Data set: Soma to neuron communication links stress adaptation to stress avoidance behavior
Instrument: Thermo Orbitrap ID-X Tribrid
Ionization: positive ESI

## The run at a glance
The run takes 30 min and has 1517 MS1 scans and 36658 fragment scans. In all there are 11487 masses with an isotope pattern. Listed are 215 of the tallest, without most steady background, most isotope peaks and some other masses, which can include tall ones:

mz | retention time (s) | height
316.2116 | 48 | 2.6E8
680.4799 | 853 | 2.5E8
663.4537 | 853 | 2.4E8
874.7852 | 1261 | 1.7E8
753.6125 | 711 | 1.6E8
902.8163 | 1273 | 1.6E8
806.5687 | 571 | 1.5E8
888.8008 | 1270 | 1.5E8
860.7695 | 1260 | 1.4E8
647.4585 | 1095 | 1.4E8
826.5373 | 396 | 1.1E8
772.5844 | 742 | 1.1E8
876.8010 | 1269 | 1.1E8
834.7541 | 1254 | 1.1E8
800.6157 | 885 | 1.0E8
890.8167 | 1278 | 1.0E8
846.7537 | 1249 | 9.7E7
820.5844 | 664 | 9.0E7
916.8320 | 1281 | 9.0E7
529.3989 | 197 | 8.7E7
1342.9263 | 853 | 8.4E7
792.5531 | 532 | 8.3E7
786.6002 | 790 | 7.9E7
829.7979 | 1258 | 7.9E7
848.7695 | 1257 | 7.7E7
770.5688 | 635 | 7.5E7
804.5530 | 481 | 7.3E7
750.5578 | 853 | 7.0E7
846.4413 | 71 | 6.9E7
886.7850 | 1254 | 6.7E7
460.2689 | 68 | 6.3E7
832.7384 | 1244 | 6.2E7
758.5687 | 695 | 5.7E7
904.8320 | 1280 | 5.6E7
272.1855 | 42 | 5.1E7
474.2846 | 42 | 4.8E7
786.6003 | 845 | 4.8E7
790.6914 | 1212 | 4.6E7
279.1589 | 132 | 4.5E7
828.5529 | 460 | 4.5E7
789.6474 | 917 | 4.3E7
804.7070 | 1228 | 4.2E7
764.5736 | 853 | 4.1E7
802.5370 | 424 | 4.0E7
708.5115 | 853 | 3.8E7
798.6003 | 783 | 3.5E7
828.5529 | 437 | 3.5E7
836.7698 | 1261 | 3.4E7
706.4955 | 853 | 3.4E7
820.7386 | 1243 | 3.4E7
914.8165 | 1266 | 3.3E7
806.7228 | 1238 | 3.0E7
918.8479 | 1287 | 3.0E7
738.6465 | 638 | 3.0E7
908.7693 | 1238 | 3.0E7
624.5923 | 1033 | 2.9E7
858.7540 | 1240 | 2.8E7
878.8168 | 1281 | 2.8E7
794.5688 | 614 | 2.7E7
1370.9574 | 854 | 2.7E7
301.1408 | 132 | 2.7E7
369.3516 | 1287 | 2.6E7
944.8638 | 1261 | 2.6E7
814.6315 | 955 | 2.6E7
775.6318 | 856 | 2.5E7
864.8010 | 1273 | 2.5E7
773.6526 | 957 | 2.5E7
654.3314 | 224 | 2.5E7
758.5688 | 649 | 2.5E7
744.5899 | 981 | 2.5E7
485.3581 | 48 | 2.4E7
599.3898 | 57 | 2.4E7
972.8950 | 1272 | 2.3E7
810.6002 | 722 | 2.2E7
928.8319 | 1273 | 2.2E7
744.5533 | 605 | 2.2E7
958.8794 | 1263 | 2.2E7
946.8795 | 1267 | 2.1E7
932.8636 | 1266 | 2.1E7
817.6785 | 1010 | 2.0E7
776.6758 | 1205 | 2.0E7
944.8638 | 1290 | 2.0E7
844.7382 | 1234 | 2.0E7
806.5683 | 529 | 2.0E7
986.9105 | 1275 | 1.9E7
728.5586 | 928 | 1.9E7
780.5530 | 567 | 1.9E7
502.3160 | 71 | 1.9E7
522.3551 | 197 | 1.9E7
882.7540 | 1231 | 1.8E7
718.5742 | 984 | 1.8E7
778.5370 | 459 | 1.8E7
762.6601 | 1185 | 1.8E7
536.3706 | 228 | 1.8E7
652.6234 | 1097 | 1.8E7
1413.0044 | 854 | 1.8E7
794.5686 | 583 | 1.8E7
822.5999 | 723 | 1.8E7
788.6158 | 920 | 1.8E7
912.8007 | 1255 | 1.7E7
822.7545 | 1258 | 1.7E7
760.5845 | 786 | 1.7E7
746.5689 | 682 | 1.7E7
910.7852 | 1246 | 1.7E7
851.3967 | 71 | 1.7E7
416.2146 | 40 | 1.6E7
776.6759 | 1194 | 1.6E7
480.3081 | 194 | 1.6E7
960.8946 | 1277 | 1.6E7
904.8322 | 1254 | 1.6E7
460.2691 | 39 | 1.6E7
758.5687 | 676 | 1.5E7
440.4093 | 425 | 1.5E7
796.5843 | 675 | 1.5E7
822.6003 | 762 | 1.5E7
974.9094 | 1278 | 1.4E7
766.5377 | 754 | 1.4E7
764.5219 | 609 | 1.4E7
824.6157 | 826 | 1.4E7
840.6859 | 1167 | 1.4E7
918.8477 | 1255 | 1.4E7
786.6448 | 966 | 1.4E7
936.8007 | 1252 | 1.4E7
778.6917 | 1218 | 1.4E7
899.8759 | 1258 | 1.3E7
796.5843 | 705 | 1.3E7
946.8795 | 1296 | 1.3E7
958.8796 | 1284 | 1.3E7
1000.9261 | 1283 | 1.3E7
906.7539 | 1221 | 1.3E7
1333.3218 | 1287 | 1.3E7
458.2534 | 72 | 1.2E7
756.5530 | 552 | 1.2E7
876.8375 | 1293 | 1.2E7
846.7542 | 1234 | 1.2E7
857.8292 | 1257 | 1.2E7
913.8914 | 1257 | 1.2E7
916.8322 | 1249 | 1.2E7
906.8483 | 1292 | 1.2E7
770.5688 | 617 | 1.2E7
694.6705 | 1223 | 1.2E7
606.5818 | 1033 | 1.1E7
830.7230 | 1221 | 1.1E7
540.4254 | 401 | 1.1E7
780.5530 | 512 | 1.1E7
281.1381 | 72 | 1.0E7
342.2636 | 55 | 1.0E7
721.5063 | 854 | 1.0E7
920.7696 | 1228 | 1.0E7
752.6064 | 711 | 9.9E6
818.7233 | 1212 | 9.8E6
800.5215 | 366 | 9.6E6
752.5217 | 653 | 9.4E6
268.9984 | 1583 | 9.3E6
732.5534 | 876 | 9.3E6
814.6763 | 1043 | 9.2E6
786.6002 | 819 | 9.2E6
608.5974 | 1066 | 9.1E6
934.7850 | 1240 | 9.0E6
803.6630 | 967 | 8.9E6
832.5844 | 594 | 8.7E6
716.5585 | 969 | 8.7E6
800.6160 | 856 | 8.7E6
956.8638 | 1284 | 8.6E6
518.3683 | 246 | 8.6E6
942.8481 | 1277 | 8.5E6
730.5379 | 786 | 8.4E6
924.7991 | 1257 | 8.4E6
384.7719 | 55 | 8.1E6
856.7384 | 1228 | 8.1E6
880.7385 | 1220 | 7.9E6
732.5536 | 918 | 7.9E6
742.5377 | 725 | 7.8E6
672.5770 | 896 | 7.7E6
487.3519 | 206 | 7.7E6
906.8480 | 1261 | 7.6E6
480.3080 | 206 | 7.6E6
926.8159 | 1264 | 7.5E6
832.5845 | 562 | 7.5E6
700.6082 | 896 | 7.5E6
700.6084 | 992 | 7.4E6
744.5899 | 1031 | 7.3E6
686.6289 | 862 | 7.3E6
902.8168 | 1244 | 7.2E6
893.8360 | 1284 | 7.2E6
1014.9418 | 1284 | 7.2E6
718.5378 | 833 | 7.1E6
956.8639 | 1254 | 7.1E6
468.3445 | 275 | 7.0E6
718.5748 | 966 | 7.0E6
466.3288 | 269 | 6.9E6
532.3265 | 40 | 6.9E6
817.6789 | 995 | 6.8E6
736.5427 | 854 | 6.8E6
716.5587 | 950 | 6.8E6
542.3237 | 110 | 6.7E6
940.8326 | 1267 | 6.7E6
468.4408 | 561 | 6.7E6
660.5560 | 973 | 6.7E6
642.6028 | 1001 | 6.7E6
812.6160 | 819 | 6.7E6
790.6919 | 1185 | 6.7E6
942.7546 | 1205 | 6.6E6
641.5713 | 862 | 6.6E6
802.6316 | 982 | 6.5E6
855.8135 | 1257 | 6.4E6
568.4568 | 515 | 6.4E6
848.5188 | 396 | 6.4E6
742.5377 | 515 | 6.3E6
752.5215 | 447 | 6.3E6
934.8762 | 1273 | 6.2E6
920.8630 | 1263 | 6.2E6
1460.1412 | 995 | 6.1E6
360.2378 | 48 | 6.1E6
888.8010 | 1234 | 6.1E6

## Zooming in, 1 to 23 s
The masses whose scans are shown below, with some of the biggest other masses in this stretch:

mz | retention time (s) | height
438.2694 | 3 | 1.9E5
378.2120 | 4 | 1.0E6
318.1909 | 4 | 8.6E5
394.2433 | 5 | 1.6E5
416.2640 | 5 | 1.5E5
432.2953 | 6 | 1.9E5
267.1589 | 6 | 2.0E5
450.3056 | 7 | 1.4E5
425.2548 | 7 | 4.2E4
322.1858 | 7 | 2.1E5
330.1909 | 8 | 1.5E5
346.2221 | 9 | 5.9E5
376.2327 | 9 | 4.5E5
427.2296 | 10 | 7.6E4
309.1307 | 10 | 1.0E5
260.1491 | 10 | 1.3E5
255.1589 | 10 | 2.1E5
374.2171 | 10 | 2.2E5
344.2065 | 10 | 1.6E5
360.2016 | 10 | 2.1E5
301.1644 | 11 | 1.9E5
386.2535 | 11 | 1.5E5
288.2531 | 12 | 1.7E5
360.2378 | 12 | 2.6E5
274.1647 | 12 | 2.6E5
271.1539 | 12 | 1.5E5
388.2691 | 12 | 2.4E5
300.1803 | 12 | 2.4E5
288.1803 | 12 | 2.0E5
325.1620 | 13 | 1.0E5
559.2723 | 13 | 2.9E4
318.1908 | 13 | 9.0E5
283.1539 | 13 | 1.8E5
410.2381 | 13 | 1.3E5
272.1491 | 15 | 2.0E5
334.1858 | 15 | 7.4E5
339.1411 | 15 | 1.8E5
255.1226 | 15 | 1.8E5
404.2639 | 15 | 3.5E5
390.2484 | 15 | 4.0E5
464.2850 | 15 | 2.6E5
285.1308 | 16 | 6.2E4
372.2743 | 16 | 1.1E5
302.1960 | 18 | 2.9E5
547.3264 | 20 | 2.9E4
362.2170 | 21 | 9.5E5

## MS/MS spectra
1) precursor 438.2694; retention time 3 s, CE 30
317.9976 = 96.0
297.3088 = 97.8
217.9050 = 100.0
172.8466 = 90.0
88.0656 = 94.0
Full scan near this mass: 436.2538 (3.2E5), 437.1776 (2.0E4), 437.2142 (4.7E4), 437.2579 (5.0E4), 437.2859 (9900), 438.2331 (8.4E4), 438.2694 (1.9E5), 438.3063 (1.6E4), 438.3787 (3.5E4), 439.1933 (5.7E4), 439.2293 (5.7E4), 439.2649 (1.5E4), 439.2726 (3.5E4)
Tentative composition C20H40NO9+. This ion alone may not settle the call. Some main peaks are unassigned, so the spectrum may be mixed.

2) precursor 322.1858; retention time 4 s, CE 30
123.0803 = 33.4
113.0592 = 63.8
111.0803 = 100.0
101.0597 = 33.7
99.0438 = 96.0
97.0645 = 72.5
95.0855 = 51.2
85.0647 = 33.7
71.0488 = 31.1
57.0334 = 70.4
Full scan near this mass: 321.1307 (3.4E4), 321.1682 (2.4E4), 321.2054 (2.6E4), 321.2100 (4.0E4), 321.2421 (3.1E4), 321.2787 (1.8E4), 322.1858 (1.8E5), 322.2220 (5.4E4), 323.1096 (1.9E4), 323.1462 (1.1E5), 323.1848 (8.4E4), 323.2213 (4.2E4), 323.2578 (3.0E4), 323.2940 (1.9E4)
The ion is C14H28NO7+. Estimated probability 0.97.
Peaks:
123.0803 C8H11O+
113.0592 C6H9O2+
111.0803 C7H11O+
101.0597 C5H9O2+
99.0438 C5H7O2+
97.0645 C6H9O+
95.0855 C7H11+
85.0647 C5H9O+
71.0488 C4H7O+
57.0334 C3H5O+

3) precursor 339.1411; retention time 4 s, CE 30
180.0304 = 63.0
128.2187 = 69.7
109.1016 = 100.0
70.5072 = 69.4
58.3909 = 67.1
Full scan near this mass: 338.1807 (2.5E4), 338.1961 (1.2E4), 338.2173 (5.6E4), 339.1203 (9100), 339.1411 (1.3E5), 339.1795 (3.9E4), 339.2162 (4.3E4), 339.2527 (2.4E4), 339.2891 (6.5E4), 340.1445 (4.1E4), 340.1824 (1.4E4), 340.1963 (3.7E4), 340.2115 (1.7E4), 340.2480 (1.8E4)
Tentative composition C15H24NaO7+. This scan alone may not settle the call. Some main peaks are unassigned, so the spectrum may be mixed. The spectrum may be mixed.

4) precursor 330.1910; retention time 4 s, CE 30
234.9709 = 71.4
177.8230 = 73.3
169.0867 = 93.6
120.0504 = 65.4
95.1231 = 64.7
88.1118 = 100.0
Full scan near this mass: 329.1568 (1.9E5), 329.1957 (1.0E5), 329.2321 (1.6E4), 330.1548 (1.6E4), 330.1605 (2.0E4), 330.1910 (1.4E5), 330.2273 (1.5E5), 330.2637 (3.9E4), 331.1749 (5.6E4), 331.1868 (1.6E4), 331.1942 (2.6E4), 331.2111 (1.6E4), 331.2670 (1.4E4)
The ion is C16H28NO6+. This scan alone may not settle the call. Some main peaks are unassigned, so the spectrum may be mixed. The spectrum may be mixed.

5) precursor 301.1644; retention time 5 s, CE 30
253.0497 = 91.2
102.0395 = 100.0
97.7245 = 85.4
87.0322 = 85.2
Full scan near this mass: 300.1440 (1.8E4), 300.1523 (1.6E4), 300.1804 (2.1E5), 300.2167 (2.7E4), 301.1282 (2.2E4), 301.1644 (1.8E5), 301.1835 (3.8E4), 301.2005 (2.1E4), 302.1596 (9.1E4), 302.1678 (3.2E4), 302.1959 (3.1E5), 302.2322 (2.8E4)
Tentative composition C15H25O6+. This scan alone may not settle the call. Some main peaks are unassigned, so the spectrum may be mixed.

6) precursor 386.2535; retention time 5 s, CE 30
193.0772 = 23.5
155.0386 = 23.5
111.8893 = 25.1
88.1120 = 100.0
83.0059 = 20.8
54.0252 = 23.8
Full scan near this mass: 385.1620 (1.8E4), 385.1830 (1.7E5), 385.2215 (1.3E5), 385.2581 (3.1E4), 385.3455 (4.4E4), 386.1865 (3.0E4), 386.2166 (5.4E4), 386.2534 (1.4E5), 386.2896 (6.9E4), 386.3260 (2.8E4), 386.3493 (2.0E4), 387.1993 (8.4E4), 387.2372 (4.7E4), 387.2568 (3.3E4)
Tentative composition C20H36NO6+. Some main peaks are unassigned, so the spectrum may be mixed. The spectrum may be mixed.

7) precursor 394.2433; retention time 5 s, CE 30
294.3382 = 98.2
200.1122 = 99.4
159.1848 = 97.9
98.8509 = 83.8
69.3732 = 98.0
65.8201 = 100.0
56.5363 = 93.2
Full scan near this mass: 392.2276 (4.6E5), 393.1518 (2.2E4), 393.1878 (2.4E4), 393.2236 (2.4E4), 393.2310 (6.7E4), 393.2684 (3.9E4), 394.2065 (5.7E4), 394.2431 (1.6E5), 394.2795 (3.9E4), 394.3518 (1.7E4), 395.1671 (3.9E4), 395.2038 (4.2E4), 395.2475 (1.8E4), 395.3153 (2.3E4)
Tentative composition C18H36NO8+. This ion alone may not settle the call. Some main peaks are unassigned, so the spectrum may be mixed.

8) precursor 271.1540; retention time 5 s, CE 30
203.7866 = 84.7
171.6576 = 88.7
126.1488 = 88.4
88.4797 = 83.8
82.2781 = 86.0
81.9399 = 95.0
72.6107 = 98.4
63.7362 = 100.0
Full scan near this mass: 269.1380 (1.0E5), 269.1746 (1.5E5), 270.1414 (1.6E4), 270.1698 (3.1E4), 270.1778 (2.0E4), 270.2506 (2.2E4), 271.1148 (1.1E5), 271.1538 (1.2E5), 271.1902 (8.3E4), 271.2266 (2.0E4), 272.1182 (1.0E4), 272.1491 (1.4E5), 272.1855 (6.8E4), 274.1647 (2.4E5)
The ion is C14H23O5+. This scan alone may not settle the call. Some main peaks are unassigned, so the spectrum may be mixed. The spectrum may be mixed.

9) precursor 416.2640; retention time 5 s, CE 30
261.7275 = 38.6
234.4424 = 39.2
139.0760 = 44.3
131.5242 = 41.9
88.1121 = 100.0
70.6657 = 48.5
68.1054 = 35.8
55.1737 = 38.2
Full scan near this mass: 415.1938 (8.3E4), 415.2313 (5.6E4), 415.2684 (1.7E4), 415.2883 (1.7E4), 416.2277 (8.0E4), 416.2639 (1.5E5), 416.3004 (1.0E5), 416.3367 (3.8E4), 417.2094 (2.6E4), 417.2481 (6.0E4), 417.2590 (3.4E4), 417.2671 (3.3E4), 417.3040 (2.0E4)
Tentative composition C21H38NO7+. This scan alone may not settle the call. Some main peaks are unassigned, so the spectrum may be mixed. The spectrum may be mixed.

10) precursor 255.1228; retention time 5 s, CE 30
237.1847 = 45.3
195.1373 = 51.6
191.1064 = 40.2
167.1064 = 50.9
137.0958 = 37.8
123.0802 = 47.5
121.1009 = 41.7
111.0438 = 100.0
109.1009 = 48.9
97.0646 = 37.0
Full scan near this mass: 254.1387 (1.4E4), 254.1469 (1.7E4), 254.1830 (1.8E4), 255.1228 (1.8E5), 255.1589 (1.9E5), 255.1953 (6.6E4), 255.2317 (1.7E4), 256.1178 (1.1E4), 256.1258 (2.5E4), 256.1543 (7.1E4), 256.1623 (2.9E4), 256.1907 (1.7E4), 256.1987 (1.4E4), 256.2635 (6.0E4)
Likely formula C13H18O5 ([M+H]+, ion C13H19O5+). Estimated probability 0.83. The spectrum may be mixed.
Peaks:
191.1064 C12H15O2+ loss of CH2O2 + H2O
167.1064 C10H15O2+ loss of C3H4O3
137.0958 C9H13O+ loss of C4H6O4
123.0802 C8H11O+ loss of C5H8O4
121.1009 C9H13+ loss of C4H6O5
111.0438 C6H7O2+ loss of C7H12O3
109.1009 C8H13+ loss of C5H6O5
97.0646 C6H9O+ loss of C7H10O4

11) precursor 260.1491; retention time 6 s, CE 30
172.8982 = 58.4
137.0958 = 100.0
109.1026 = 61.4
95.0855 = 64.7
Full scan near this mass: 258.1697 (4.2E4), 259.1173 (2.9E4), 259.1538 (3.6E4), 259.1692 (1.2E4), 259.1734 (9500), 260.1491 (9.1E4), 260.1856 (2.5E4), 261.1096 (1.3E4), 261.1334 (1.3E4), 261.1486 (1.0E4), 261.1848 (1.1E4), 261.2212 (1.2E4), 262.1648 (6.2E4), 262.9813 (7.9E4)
The ion is C12H22NO5+. Estimated probability 0.97.
Peaks:
137.0958 C9H13O+ loss of C3H9NO4
95.0855 C7H11+ loss of C5H11NO5

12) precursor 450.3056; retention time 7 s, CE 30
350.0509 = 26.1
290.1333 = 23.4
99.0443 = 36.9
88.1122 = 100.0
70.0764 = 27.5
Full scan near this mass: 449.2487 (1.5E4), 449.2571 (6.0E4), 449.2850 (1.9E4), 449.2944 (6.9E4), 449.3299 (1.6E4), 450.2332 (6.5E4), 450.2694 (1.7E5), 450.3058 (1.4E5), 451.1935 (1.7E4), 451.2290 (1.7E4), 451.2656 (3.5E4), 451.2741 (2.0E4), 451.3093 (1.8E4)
Low-mass fragments fit 99.0443 C5H7O2+, 88.1122 C5H14N+. Ranked ion formulas (unconfirmed): C22H44NO8+ 0.48. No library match. The spectrum may be mixed.

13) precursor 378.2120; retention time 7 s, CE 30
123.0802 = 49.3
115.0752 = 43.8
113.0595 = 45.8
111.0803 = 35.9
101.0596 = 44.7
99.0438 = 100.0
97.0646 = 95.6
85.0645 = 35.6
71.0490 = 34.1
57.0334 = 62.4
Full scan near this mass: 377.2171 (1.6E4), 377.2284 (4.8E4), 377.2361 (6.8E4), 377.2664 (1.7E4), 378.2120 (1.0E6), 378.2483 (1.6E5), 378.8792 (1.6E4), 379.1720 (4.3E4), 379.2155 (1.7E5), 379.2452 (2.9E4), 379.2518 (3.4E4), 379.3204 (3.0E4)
Tentative composition C17H32NO8+. Estimated probability 0.57.
Peaks:
123.0802 C8H11O+
115.0752 C6H11O2+
113.0595 C6H9O2+
111.0803 C7H11O+
101.0596 C5H9O2+
99.0438 C5H7O2+
97.0646 C6H9O+
85.0645 C5H9O+
71.0490 C4H7O+
57.0334 C3H5O+

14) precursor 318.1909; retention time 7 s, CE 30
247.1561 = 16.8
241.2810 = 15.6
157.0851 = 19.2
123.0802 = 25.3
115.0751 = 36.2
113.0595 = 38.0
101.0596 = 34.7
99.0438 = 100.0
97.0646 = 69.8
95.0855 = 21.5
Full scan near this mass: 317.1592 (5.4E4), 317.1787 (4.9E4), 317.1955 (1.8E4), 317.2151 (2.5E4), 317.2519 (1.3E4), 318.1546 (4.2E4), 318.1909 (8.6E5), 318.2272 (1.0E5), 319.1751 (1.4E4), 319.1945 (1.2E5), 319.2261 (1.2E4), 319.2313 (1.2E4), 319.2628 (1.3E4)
Tentative composition C15H28NO6+. Estimated probability 0.87.
Peaks:
247.1561 C15H21NO2+•
157.0851 C8H13O3+ loss of C7H15NO3
123.0802 C8H11O+ loss of C7H17NO5
115.0751 C6H11O2+
113.0595 C6H9O2+
101.0596 C5H9O2+
99.0438 C5H7O2+
97.0646 C6H9O+
95.0855 C7H11+

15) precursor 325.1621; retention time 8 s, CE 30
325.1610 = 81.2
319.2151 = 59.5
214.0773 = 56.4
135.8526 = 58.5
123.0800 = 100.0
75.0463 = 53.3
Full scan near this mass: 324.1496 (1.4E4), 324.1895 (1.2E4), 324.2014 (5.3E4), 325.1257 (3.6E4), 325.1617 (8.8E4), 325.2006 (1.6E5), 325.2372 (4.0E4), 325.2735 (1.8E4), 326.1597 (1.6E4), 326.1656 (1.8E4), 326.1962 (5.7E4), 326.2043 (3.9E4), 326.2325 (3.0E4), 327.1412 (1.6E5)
Tentative composition C15H26NaO6+. This ion alone may not settle the call. Some main peaks are unassigned, so the spectrum may be mixed. The spectrum may be mixed.

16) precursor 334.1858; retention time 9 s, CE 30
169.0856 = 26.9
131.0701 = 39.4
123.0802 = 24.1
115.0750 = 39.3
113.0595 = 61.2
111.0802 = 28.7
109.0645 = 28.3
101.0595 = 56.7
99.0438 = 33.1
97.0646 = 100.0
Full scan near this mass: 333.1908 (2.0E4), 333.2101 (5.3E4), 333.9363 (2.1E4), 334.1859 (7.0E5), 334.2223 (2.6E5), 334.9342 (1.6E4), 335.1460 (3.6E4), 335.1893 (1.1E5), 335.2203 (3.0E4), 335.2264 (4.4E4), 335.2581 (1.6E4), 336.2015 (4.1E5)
The ion is C15H28NO7+. Estimated probability 0.98.
Peaks:
169.0856 C9H13O3+ loss of C6H15NO4
131.0701 C6H11O3+
123.0802 C8H11O+
115.0750 C6H11O2+
113.0595 C6H9O2+
111.0802 C7H11O+
109.0645 C7H9O+
101.0595 C5H9O2+
99.0438 C5H7O2+
97.0646 C6H9O+

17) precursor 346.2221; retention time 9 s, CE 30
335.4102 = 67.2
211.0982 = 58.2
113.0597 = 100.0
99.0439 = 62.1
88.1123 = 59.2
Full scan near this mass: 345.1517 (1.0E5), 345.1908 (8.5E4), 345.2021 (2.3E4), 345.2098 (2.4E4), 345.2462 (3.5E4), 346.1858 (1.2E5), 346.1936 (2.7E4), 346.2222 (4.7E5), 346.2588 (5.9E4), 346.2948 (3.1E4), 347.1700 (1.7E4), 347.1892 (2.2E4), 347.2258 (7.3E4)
Tentative composition C17H32NO6+. This scan alone may not settle the call. Estimated probability 0.87.
Peaks:
113.0597 C6H9O2+
99.0439 C5H7O2+
88.1123 C5H14N+

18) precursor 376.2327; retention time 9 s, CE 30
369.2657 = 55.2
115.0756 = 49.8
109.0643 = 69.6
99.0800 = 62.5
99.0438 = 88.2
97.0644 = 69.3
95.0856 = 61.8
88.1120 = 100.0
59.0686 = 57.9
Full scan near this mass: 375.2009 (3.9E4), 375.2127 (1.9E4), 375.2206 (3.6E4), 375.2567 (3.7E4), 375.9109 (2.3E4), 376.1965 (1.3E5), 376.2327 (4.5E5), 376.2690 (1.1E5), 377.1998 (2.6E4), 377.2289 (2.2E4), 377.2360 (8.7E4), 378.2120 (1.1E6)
Tentative composition C18H34NO7+. Estimated probability 0.71.
Peaks:
115.0756 C6H11O2+
109.0643 C7H9O+
99.0800 C6H11O+
99.0438 C5H7O2+
97.0644 C6H9O+
95.0856 C7H11+
88.1120 C5H14N+

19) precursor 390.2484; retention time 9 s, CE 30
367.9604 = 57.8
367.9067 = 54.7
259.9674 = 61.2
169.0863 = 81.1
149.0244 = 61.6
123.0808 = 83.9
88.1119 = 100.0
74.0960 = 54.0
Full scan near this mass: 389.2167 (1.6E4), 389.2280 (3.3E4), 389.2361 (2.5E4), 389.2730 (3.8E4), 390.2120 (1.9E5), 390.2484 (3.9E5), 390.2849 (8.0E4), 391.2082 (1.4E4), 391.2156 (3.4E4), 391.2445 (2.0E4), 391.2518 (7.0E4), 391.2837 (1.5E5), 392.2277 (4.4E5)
Tentative composition C19H36NO7+. This scan alone may not settle the call. Estimated probability 0.85.
Peaks:
169.0863 C9H13O3+
123.0808 C8H11O+
88.1119 C5H14N+
74.0960 C4H12N+

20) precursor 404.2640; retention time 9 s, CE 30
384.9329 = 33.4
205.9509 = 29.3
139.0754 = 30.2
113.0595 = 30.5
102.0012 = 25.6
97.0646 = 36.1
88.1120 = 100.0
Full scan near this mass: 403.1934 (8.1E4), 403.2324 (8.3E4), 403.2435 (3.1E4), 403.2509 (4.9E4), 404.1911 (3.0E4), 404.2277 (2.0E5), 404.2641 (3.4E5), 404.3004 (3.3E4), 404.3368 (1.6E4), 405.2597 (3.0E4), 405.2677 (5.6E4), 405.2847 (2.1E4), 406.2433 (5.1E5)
Tentative composition C20H38NO7+. This scan alone may not settle the call. Estimated probability 0.81.
Peaks:
139.0754 C8H11O2+
113.0595 C6H9O2+
97.0646 C6H9O+
88.1120 C5H14N+

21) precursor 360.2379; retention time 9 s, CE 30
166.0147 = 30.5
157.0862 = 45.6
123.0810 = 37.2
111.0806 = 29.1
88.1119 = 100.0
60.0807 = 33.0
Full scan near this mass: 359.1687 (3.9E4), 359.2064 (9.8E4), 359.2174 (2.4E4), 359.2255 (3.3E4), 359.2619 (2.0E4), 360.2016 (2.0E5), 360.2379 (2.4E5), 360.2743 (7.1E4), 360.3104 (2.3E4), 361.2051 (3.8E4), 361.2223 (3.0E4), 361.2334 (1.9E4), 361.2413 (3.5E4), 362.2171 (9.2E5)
The ion is C18H34NO6+. This scan alone may not settle the call. Estimated probability 0.90. The spectrum may be mixed.
Peaks:
157.0862 C8H13O3+
123.0810 C8H11O+
111.0806 C7H11O+
88.1119 C5H14N+
60.0807 C3H10N+

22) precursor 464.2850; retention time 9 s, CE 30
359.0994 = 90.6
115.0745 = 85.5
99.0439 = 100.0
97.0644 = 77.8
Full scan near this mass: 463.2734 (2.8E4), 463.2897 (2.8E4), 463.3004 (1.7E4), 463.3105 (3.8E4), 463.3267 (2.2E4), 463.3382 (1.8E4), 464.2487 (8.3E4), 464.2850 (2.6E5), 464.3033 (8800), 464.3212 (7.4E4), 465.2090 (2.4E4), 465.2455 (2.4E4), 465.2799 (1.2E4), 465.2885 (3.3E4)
Tentative composition C22H42NO9+. This ion alone may not settle the call. Estimated probability 0.73.
Peaks:
115.0745 C6H11O2+
99.0439 C5H7O2+
97.0644 C6H9O+

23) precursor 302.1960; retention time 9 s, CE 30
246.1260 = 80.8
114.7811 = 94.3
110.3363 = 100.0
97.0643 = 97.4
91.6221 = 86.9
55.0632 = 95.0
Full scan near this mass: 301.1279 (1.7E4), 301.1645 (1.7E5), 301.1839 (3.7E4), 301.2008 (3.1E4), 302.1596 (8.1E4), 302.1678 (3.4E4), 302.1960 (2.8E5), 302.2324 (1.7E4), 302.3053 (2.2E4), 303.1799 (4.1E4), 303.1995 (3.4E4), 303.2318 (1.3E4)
The ion is C15H28NO5+. Some main peaks are unassigned, so the spectrum may be mixed.

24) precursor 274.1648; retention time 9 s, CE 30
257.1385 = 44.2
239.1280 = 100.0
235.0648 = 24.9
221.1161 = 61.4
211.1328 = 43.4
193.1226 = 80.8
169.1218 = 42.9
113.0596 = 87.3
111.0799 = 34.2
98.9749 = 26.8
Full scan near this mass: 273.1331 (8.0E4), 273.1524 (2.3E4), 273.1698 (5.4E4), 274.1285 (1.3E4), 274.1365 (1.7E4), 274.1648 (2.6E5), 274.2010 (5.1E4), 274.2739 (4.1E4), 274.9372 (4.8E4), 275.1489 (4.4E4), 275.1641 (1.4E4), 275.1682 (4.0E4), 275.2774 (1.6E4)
Likely formula C13H20O5 ([M+NH4]+, ion C13H24NO5+). Estimated probability 0.94.
Structure candidates for C13H20O5 [M+NH4]+, most likely first:
0.19 CC1CC(C)(C2OC(=O)C(C)C(O)C2C)OC1=O
0.08 CC(=O)C1(C)CC2(O)CC(C)(C(C)=O)OC2(C)O1
0.73 none of these
Peaks:
257.1385 C13H21O5+ loss of NH3
239.1280 C13H19O4+ loss of H2O + NH3
221.1161 C13H17O3+ loss of 2 H2O + NH3
211.1328 C12H19O3+ loss of CH5NO2
193.1226 C12H17O2+
169.1218 C10H17O2+ loss of C3H7NO3
113.0596 C6H9O2+ loss of C7H15NO3
111.0799 C7H11O+ loss of C6H13NO4

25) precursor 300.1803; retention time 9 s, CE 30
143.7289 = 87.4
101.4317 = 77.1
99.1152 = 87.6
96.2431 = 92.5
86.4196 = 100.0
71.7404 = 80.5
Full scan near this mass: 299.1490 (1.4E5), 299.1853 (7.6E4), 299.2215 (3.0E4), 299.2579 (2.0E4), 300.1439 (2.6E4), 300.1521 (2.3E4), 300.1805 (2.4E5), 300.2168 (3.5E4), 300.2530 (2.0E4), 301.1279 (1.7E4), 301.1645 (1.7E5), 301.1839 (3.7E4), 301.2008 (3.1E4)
Tentative composition C15H26NO5+. This scan alone may not settle the call. Some main peaks are unassigned, so the spectrum may be mixed.

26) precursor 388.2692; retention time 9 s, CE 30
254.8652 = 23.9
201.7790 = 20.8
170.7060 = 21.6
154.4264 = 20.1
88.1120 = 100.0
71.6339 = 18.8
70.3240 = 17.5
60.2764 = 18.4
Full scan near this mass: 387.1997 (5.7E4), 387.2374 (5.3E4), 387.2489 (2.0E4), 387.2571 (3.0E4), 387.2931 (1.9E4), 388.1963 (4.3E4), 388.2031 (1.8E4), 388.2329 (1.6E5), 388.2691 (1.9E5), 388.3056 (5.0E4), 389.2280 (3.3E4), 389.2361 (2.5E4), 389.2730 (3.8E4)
Tentative composition C20H38NO6+. This scan alone may not settle the call. Some main peaks are unassigned, so the spectrum may be mixed. The spectrum may be mixed.

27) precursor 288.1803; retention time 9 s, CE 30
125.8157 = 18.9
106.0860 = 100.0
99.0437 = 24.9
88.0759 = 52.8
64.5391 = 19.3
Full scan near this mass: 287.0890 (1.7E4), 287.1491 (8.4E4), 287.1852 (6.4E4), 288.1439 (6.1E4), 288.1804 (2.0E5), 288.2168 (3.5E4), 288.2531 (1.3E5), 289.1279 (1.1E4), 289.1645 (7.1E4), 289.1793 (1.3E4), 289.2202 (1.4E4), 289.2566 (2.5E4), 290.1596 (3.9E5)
The ion is C14H26NO5+. Estimated probability 0.97. The spectrum may be mixed.
Peaks:
106.0860 C4H12NO2+ loss of C10H14O3
99.0437 C5H7O2+ loss of C9H19NO3
88.0759 C4H10NO+

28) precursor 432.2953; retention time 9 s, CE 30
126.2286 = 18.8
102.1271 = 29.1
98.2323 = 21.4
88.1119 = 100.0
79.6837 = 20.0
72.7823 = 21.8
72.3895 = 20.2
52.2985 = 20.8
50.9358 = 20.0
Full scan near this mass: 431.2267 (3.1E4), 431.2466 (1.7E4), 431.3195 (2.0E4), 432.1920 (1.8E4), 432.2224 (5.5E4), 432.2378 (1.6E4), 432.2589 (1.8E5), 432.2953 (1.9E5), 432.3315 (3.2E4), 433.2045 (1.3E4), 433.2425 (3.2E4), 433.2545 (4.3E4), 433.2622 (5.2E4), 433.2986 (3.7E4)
Tentative composition C22H42NO7+. Some main peaks are unassigned, so the spectrum may be mixed. The spectrum may be mixed.

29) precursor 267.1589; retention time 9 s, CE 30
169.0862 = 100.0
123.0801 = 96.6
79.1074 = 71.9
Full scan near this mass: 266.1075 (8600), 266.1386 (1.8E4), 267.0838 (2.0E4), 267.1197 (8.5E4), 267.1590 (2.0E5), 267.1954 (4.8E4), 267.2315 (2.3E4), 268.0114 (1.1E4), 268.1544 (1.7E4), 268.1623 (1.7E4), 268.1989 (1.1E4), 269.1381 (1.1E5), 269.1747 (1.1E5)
The ion is C15H23O4+. Estimated probability 0.96.
Peaks:
169.0862 C9H13O3+ loss of C6H10O
123.0801 C8H11O+ loss of C7H12O3

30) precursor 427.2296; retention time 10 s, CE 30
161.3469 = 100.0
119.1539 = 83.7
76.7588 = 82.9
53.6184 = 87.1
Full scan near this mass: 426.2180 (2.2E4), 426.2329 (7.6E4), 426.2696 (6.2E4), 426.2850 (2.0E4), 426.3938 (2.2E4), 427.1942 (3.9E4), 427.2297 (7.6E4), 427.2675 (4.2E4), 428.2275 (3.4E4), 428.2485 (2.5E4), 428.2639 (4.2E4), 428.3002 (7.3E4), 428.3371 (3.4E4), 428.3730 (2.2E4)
Tentative composition C20H36NaO8+. This ion alone may not settle the call. Some main peaks are unassigned, so the spectrum may be mixed. The spectrum may be mixed.

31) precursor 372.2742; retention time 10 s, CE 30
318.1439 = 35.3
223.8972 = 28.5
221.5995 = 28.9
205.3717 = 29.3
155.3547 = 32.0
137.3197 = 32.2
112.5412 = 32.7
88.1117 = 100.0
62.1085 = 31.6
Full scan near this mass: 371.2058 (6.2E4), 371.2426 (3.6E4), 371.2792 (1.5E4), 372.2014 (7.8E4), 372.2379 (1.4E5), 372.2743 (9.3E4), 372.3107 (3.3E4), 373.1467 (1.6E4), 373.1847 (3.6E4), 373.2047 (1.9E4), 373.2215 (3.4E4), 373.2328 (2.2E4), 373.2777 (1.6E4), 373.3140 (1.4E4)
Tentative composition C20H38NO5+. Some main peaks are unassigned, so the spectrum may be mixed. The spectrum may be mixed.

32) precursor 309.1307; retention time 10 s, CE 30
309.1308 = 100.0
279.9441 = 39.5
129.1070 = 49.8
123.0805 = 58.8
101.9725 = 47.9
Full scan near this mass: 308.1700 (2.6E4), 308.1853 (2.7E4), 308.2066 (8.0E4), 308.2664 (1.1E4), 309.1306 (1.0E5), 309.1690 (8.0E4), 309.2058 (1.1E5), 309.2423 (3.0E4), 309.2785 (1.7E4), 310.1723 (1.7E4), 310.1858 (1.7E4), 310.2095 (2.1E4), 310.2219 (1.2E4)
The ion is C14H22NaO6+. This ion alone may not settle the call. The spectrum may be mixed.

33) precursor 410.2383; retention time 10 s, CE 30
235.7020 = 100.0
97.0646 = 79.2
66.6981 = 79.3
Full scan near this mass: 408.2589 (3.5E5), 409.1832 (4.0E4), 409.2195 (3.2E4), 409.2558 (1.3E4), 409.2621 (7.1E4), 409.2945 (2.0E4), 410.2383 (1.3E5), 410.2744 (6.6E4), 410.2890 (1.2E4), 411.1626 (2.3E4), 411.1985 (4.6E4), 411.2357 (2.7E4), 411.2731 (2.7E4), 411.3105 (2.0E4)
The ion is C18H36NO9+. This ion alone may not settle the call. Some main peaks are unassigned, so the spectrum may be mixed.

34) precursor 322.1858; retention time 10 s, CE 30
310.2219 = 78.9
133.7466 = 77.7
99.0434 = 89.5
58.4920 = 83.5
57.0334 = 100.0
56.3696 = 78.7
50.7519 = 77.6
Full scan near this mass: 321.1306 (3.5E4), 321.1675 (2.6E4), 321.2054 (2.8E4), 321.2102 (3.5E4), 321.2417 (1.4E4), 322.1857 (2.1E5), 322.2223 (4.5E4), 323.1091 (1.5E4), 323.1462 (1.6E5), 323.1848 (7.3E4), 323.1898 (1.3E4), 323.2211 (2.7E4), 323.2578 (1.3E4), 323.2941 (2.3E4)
Tentative composition C14H28NO7+. Some main peaks are unassigned, so the spectrum may be mixed.

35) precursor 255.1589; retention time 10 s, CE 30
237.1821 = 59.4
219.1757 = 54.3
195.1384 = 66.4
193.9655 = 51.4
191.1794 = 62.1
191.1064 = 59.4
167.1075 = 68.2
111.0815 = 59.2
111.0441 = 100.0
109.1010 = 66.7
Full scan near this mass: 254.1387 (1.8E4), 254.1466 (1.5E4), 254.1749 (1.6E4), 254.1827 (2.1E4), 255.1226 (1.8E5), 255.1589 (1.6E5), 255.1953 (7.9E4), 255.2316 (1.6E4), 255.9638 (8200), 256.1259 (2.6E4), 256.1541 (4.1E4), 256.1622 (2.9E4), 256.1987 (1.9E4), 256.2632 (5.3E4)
The ion is C14H23O4+. This scan alone may not settle the call. The spectrum may be mixed.

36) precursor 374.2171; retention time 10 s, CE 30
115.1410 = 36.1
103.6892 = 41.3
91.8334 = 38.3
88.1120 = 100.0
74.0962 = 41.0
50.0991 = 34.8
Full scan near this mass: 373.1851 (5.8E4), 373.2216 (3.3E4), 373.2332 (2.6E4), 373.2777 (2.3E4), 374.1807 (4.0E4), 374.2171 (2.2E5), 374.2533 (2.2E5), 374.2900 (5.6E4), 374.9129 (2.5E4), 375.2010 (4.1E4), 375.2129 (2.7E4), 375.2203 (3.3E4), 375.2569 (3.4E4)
Tentative composition C18H32NO7+. This scan alone may not settle the call. Some main peaks are unassigned, so the spectrum may be mixed. The spectrum may be mixed.

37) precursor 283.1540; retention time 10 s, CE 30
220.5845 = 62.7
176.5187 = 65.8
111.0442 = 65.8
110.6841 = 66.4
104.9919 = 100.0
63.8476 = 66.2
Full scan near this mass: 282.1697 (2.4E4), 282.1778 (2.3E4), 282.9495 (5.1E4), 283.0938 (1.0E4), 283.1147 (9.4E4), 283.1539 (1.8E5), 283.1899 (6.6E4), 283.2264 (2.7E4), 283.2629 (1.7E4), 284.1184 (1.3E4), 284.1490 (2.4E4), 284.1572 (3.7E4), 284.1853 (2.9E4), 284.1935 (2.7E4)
Tentative composition C15H23O5+. This ion alone may not settle the call. Some main peaks are unassigned, so the spectrum may be mixed. The spectrum may be mixed.

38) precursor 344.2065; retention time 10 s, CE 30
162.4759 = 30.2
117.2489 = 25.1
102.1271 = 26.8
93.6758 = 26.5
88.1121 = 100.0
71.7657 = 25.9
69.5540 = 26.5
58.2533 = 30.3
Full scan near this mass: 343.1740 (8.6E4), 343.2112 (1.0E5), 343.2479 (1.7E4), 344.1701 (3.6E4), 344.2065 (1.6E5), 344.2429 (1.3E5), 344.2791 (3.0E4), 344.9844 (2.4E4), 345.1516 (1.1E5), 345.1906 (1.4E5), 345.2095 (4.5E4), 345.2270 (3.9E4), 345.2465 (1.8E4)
Tentative composition C17H30NO6+. This scan alone may not settle the call. Some main peaks are unassigned, so the spectrum may be mixed. The spectrum may be mixed.

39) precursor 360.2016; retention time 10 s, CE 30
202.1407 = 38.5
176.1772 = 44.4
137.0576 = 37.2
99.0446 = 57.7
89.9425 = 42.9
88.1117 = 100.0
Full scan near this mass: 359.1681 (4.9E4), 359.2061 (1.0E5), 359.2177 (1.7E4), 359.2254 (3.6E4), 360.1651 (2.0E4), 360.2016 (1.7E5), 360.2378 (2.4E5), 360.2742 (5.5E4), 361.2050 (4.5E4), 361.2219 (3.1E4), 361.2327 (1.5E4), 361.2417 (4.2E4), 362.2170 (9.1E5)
Tentative composition C17H30NO7+. This scan alone may not settle the call. The spectrum may be mixed.

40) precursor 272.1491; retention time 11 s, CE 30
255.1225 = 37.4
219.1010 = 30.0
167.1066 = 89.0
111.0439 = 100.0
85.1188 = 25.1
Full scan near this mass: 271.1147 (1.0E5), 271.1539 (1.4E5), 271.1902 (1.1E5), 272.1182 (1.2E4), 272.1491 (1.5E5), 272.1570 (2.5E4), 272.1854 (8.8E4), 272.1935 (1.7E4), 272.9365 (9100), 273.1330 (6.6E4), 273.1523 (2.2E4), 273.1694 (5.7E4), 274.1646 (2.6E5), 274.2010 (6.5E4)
Tentative composition C13H22NO5+. Estimated probability 0.87.
Peaks:
255.1225 C13H19O5+ loss of NH3
219.1010 C13H15O3+ loss of 2 H2O + NH3
167.1066 C10H15O2+ loss of C3H7NO3
111.0439 C6H7O2+ loss of C7H15NO3

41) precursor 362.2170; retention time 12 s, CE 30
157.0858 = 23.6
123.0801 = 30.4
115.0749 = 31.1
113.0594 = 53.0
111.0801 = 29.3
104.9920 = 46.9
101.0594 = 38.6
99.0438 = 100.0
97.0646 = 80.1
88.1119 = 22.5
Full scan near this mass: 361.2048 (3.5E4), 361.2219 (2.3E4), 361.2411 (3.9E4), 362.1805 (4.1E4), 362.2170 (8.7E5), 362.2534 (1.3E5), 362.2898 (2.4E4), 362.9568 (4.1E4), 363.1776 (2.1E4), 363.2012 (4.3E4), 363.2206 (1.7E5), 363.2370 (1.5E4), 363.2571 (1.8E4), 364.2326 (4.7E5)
Tentative composition C17H32NO7+. Estimated probability 0.59.
Peaks:
157.0858 C8H13O3+
123.0801 C8H11O+
115.0749 C6H11O2+
113.0594 C6H9O2+
111.0801 C7H11O+
101.0594 C5H9O2+
99.0438 C5H7O2+
97.0646 C6H9O+

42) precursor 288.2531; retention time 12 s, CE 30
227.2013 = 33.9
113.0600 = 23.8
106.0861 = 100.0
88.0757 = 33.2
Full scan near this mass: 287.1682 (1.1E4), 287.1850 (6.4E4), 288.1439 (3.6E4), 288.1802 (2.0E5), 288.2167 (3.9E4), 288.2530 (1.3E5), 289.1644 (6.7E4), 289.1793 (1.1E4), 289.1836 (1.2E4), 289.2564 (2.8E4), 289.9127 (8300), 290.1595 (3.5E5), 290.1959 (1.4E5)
[M+H]+ of C16H33NO3: Lauryl diethanolamide, CCCCCCCCCCCC(=O)N(CCO)CCO, or an isomer much like it. Estimated probability 0.98.
Structure candidates for C16H33NO3 [M+H]+, most likely first:
0.16 Lauryl diethanolamide, CCCCCCCCCCCC(=O)N(CCO)CCO
0.84 none of these
Peaks:
113.0600 C6H9O2+
106.0861 C4H12NO2+ loss of C12H22O
88.0757 C4H10NO+

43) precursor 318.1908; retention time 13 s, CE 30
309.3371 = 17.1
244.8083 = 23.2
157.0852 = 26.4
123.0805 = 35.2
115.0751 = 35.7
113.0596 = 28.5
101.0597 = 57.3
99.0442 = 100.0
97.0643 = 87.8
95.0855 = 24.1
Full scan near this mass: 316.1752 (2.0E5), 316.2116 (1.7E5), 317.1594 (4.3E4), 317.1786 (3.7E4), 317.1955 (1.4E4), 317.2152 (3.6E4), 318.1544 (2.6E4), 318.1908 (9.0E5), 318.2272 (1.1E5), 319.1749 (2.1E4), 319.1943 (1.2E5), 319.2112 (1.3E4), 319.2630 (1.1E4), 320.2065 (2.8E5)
Tentative composition C15H28NO6+. Estimated probability 0.87.
Peaks:
157.0852 C8H13O3+ loss of C7H15NO3
123.0805 C8H11O+ loss of C7H17NO5
115.0751 C6H11O2+
113.0596 C6H9O2+
101.0597 C5H9O2+
99.0442 C5H7O2+
97.0643 C6H9O+
95.0855 C7H11+

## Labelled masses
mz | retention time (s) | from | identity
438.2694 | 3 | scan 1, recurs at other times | tentatively C20H40NO9+ (the spectrum may be mixed) (perhaps background, or a peak's tail)
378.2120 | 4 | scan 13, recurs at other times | tentatively C17H32NO8+ (perhaps background, or a peak's tail)
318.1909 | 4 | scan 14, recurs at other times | tentatively C15H28NO6+ (perhaps background, or a peak's tail)
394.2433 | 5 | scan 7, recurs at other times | tentatively C18H36NO8+ (the spectrum may be mixed) (perhaps background, or a peak's tail)
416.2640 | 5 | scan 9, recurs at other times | tentatively C21H38NO7+ (the spectrum may be mixed) (perhaps background, or a peak's tail)
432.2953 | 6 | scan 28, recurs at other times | tentatively C22H42NO7+ (the spectrum may be mixed) (perhaps background, or a peak's tail)
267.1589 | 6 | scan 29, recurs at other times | C15H23O4+ (perhaps background, or a peak's tail)
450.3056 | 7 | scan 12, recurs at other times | not assigned (perhaps background, or a peak's tail)
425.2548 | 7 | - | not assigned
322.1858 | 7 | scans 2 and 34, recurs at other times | C14H28NO7+ (perhaps background, or a peak's tail)
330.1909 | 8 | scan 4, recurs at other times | probably C16H28NO6+ (the spectrum may be mixed) (perhaps background, or a peak's tail)
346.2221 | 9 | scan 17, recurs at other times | tentatively C17H32NO6+ (perhaps background, or a peak's tail)
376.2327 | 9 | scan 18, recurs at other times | tentatively C18H34NO7+ (perhaps background, or a peak's tail)
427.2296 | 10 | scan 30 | tentatively C20H36NaO8+ (the spectrum may be mixed)
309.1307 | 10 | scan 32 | probably C14H22NaO6+ (the spectrum may be mixed)
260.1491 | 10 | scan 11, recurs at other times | C12H22NO5+ (perhaps background, or a peak's tail)
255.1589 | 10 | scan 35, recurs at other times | probably C14H23O4+ (the spectrum may be mixed) (perhaps background, or a peak's tail)
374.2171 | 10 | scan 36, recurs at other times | tentatively C18H32NO7+ (the spectrum may be mixed) (perhaps background, or a peak's tail)
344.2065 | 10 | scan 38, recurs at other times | tentatively C17H30NO6+ (the spectrum may be mixed) (perhaps background, or a peak's tail)
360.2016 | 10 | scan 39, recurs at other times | tentatively C17H30NO7+ (the spectrum may be mixed) (perhaps background, or a peak's tail)
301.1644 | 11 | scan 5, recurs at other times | tentatively C15H25O6+ (the spectrum may be mixed) (perhaps background, or a peak's tail)
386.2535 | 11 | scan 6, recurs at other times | tentatively C20H36NO6+ (the spectrum may be mixed) (perhaps background, or a peak's tail)
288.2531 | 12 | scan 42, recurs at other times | Lauryl diethanolamide or an isomer, C16H33NO3 [M+H]+, usually a lab contaminant (perhaps background, or a peak's tail)
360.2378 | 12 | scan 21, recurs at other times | probably C18H34NO6+ (the spectrum may be mixed) (perhaps background, or a peak's tail)
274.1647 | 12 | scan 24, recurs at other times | probably C13H20O5 [M+NH4]+ (perhaps background, or a peak's tail)
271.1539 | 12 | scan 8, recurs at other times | probably C14H23O5+ (the spectrum may be mixed) (perhaps background, or a peak's tail)
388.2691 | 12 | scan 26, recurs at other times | tentatively C20H38NO6+ (the spectrum may be mixed) (perhaps background, or a peak's tail)
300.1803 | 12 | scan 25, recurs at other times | tentatively C15H26NO5+ (the spectrum may be mixed) (perhaps background, or a peak's tail)
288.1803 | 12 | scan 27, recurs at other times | C14H26NO5+ (the spectrum may be mixed) (perhaps background, or a peak's tail)
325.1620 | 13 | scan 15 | tentatively C15H26NaO6+ (the spectrum may be mixed)
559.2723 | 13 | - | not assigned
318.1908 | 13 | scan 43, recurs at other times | tentatively C15H28NO6+ (perhaps background, or a peak's tail)
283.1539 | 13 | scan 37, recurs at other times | tentatively C15H23O5+ (the spectrum may be mixed) (perhaps background, or a peak's tail)
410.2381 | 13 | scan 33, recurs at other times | probably C18H36NO9+ (the spectrum may be mixed) (perhaps background, or a peak's tail)
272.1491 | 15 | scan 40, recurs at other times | tentatively C13H22NO5+ (perhaps background, or a peak's tail)
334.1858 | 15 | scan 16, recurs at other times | C15H28NO7+ (perhaps background, or a peak's tail)
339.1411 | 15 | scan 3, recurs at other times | tentatively C15H24NaO7+ (the spectrum may be mixed) (perhaps background, or a peak's tail)
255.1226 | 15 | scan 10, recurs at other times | probably C13H18O5 [M+H]+ (the spectrum may be mixed) (perhaps background, or a peak's tail)
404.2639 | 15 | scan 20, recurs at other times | tentatively C20H38NO7+ (perhaps background, or a peak's tail)
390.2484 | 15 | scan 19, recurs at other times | tentatively C19H36NO7+ (perhaps background, or a peak's tail)
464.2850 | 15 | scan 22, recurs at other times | tentatively C22H42NO9+ (perhaps background, or a peak's tail)
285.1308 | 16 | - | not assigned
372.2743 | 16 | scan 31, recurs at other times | tentatively C20H38NO5+ (the spectrum may be mixed) (perhaps background, or a peak's tail)
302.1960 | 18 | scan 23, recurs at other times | probably C15H28NO5+ (the spectrum may be mixed) (perhaps background, or a peak's tail)
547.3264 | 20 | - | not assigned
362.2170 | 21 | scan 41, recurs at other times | tentatively C17H32NO7+ (perhaps background, or a peak's tail)